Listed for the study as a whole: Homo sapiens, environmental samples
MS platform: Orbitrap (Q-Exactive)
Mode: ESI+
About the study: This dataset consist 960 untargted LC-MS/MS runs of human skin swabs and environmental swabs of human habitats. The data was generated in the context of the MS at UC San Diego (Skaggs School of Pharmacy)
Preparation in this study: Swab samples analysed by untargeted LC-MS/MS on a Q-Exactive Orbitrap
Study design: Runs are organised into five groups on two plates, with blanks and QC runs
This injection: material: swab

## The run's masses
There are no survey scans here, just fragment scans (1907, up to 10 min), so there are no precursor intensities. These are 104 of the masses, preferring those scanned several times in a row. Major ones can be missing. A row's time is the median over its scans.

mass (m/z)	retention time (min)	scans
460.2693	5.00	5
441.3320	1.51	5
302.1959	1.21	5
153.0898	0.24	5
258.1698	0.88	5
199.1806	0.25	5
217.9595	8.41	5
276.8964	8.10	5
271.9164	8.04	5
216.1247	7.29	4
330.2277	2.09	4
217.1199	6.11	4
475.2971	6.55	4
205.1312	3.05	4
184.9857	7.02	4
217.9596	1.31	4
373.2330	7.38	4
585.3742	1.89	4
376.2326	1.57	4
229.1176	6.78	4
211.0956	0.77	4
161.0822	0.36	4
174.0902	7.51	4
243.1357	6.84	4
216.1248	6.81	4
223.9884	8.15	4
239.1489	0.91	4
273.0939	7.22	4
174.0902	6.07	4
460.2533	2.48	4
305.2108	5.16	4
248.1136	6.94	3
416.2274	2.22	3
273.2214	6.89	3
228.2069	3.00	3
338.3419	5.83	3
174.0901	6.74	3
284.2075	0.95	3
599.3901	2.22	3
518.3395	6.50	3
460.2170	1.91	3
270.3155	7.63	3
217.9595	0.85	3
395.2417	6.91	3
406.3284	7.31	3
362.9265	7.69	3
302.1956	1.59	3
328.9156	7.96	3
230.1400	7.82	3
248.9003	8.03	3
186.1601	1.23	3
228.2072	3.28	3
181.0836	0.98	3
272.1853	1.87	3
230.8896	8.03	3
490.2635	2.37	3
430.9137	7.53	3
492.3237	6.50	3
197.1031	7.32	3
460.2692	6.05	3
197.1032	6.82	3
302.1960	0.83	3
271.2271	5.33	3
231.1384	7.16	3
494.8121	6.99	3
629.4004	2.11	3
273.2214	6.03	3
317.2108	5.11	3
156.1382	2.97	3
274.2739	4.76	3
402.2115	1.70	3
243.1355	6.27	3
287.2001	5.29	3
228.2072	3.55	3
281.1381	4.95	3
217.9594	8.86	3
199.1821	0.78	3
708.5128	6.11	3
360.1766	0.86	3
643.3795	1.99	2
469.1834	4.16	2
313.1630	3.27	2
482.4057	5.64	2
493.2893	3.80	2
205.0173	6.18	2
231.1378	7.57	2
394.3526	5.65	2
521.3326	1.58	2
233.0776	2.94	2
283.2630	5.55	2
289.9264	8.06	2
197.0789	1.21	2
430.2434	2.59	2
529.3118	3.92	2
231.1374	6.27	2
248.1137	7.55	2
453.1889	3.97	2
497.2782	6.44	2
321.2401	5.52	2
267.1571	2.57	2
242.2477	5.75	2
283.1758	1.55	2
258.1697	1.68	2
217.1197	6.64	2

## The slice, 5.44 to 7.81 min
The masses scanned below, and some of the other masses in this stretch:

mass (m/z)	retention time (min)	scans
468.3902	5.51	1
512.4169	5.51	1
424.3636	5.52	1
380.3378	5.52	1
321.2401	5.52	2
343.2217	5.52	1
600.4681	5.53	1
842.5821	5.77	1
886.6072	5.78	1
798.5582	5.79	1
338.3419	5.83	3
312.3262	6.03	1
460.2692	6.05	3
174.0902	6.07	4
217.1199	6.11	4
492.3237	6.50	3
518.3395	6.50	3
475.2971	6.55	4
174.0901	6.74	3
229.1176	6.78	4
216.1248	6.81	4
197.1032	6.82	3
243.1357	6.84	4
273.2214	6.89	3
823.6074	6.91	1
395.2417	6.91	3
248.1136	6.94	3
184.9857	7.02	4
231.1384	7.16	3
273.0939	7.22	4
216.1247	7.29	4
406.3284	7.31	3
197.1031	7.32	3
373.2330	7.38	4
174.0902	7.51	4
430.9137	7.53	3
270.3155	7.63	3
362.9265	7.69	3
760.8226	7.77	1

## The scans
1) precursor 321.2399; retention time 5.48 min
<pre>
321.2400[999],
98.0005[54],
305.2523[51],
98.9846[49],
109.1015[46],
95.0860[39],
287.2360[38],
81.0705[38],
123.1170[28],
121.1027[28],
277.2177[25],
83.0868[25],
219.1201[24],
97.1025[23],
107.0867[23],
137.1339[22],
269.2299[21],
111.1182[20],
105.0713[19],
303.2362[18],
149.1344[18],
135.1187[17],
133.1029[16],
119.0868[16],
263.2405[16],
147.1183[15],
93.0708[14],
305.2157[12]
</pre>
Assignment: Likely formula C18H34O3 ([M+Na]+, ion C18H34NaO3+).

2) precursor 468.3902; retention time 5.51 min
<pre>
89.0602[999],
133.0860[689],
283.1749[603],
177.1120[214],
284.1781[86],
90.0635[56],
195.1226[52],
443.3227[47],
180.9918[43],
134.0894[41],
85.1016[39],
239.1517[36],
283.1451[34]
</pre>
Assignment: Likely formula C24H50O7 ([M+NH4]+, ion C24H54NO7+).
Possible structures for C24H50O7 [M+NH4]+ (probability):
38% Hexaethylene glycol monododecyl ether, CCCCCCCCCCCCOCCOCCOCCOCCOCCOCCO
5% CCCCCCCCCCC(C)OCCOCCOCCOCCOCCOCCO (in silico)
57% something else
Peak formulas, by exact mass:
283.1749 = C12H27O7+
195.1226 = C8H19O5+

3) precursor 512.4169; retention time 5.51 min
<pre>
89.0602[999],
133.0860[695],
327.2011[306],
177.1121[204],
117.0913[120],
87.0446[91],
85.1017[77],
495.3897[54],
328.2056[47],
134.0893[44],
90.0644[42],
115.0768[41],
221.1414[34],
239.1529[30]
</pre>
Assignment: [M+NH4]+ of C26H54O8; a weak lead is Dodecylheptaglycol, CCCCCCCCCCCCOCCOCCOCCOCCOCCOCCOCCO or something close to it. Likely class: Organooxygen compounds.
Peak formulas, by exact mass:
495.3897 = C26H55O8+ (NH3 lost)
327.2011 = C14H31O8+
177.1121 = C8H17O4+
133.0860 = C6H13O3+
117.0913 = C6H13O2+
89.0602 = C4H9O2+
87.0446 = C4H7O2+
85.1017 = C6H13+

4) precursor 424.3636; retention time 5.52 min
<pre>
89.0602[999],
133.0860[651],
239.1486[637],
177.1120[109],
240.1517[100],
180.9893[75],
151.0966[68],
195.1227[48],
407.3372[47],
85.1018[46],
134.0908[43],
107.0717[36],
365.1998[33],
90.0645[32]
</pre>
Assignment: [M+NH4]+ of C22H46O6; probably Laureth-5, CCCCCCCCCCCCOCCOCCOCCOCCOCCO or a near isomer.
Peak formulas, by exact mass:
407.3372 = C22H47O6+ (NH3 lost)
239.1486 = C10H23O6+
195.1227 = C8H19O5+
151.0966 = C6H15O4+
85.1018 = C6H13+

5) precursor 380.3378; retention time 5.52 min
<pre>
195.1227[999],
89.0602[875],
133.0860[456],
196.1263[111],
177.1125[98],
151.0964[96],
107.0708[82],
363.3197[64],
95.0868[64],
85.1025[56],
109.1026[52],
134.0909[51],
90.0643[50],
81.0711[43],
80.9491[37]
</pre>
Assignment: [M+NH4]+ of C20H42O5; a weak lead is 3,6,9,12-Tetraoxatetracosan-1-ol, CCCCCCCCCCCCOCCOCCOCCOCCO or something close to it. Likely class: Organooxygen compounds.
Peak formulas, by exact mass:
195.1227 = C8H19O5+
151.0964 = C6H15O4+
107.0708 = C4H11O3+

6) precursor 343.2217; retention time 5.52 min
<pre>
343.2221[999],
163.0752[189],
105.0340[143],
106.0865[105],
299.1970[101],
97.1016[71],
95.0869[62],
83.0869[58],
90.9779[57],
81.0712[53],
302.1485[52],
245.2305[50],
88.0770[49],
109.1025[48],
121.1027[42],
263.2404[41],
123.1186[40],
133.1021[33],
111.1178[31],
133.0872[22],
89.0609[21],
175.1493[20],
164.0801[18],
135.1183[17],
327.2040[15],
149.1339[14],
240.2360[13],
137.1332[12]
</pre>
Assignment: Comes out with scan 1, and together they fit one molecule, C18H34O3, as [M+Na]+ there and [M+2Na-H]+ here. Without that clue: Ion formula probably C17H31N2O5+. This scan alone may not settle the call.
Peak formulas, by exact mass:
343.2221 = precursor
299.1970 = C15H27N2O4+ (C2H4O lost)
175.1493 = C13H19+
163.0752 = C10H11O2+
137.1332 = C10H17+
133.1021 = C10H13+
111.1178 = C8H15+
106.0865 = C4H12NO2+
105.0340 = C7H5O+
97.1016 = C7H13+

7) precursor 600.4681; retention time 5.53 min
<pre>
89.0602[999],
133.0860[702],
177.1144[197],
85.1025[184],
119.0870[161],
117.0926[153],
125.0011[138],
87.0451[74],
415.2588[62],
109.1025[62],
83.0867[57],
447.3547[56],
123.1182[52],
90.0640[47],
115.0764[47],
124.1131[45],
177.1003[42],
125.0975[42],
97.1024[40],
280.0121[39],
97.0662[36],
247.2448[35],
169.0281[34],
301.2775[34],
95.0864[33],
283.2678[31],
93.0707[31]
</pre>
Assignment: [M+NH4]+ of C30H62O10; probably Polidocanol, CCCCCCCCCCCCOCCOCCOCCOCCOCCOCCOCCOCCOCCO or a near isomer. This scan alone may not settle the call.
Peak formulas, by exact mass:
177.1144 = C11H15NO+•
133.0860 = C6H13O3+
115.0764 = C6H11O2+
89.0602 = C4H9O2+
87.0451 = C4H7O2+
83.0867 = C6H11+

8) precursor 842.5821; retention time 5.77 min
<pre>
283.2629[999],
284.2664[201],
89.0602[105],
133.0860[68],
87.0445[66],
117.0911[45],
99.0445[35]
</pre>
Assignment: Ion formula probably C42H84NO15+. Another ion of the same compound would help confirm this.
Peak formulas, by exact mass:
283.2629 = C18H35O2+
133.0860 = C6H13O3+
117.0911 = C6H13O2+
89.0602 = C4H9O2+
87.0445 = C4H7O2+

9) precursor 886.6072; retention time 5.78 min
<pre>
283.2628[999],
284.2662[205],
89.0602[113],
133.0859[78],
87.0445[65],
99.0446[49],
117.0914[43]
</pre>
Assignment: Ion formula probably C42H89NNaO16+. Another ion of the same compound would help confirm this.
Peak formulas, by exact mass:
283.2628 = C18H35O2+
133.0859 = C6H13O3+
117.0914 = C6H13O2+
99.0446 = C5H7O2+
89.0602 = C4H9O2+
87.0445 = C4H7O2+

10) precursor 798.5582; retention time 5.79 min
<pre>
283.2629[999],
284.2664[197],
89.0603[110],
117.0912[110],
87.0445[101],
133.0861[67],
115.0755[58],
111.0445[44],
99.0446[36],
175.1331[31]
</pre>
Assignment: Likely formula C40H76O14 ([M+NH4]+, ion C40H80NO14+).
Possible structures for C40H76O14 [M+NH4]+ (probability):
17% CCCCCCCCCCCCCCCC(=O)OCCOCCOCCOCCOCCOCCOCCOCCOCCOC(=O)CCCCC(=O)O
83% something else
Peak formulas, by exact mass:
283.2629 = C18H35O2+
133.0861 = C6H13O3+
117.0912 = C6H13O2+
115.0755 = C6H11O2+
111.0445 = C6H7O2+
89.0603 = C4H9O2+
87.0445 = C4H7O2+

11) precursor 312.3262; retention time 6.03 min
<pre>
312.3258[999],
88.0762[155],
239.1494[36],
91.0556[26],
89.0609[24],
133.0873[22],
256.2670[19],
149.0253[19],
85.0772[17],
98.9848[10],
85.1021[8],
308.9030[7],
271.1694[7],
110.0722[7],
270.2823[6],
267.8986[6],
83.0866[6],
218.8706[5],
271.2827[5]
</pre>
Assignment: Likely formula C20H41NO ([M+H]+, ion C20H42NO+).

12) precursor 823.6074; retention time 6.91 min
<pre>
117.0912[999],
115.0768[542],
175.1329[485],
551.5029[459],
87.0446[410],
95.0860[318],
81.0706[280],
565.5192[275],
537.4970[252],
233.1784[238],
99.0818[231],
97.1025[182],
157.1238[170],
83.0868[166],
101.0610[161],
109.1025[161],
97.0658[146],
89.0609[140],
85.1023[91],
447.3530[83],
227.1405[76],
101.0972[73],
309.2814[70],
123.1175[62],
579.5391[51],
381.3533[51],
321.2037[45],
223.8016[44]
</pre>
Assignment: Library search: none. No formula scored well. Small ions: 123.1175 C9H15+, 117.0912 C6H13O2+, 95.0860 C7H11+, 87.0446 C4H7O2+, 81.0706 C6H9+.

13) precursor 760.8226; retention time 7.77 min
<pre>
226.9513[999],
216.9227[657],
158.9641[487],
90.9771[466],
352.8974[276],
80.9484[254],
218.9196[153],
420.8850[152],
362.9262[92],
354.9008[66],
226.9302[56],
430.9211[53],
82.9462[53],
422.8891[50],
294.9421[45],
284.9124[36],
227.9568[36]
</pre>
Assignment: Reads as salt cluster ion (C10H10O20ClNa12+).

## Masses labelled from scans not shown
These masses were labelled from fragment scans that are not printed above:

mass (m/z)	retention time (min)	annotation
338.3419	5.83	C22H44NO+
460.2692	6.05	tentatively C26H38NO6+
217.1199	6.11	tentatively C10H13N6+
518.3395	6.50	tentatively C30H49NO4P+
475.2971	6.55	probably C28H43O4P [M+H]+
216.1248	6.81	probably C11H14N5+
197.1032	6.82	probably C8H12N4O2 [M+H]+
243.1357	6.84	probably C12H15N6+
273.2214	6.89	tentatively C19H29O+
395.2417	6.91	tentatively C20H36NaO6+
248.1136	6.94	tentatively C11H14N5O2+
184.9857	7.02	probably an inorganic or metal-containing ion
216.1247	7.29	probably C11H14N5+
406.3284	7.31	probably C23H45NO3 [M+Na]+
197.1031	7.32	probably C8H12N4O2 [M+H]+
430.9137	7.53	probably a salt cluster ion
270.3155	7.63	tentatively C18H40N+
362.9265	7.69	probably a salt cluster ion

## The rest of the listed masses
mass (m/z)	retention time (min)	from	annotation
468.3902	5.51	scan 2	probably C24H50O7 [M+NH4]+, in a PEG-type series, so probably a contaminant
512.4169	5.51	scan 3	tentatively Dodecylheptaglycol or an isomer, C26H54O8 [M+NH4]+, usually a lab contaminant
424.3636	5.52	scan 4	likely Laureth-5 or an isomer, C22H46O6 [M+NH4]+, usually a lab contaminant
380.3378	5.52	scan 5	tentatively 3,6,9,12-Tetraoxatetracosan-1-ol or an isomer, C20H42O5 [M+NH4]+, usually a lab contaminant
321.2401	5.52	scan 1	probably C18H34O3 [M+Na]+
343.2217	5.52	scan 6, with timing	tentatively C17H31N2O5+, though it may just be [M+2Na-H]+ of the molecule that gives 321.2401 (C18H34O3)
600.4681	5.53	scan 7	likely Polidocanol or an isomer, C30H62O10 [M+NH4]+, usually a lab contaminant
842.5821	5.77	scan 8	tentatively C42H84NO15+
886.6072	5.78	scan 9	tentatively C42H89NNaO16+
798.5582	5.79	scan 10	probably C40H76O14 [M+NH4]+
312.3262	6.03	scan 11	probably C20H41NO [M+H]+
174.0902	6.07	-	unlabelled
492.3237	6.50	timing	probably [M+NH4]+ of the molecule that gives 475.2971 (C28H43O4P)
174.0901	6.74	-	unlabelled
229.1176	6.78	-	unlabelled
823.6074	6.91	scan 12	unlabelled
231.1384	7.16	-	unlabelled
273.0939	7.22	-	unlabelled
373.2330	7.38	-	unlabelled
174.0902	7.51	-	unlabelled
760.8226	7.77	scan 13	probably a salt cluster ion

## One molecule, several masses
- At 6.55 min, 2 masses probably come from one molecule, C28H43O4P: 475.2971 [M+H]+ and 492.3237 [M+NH4]+.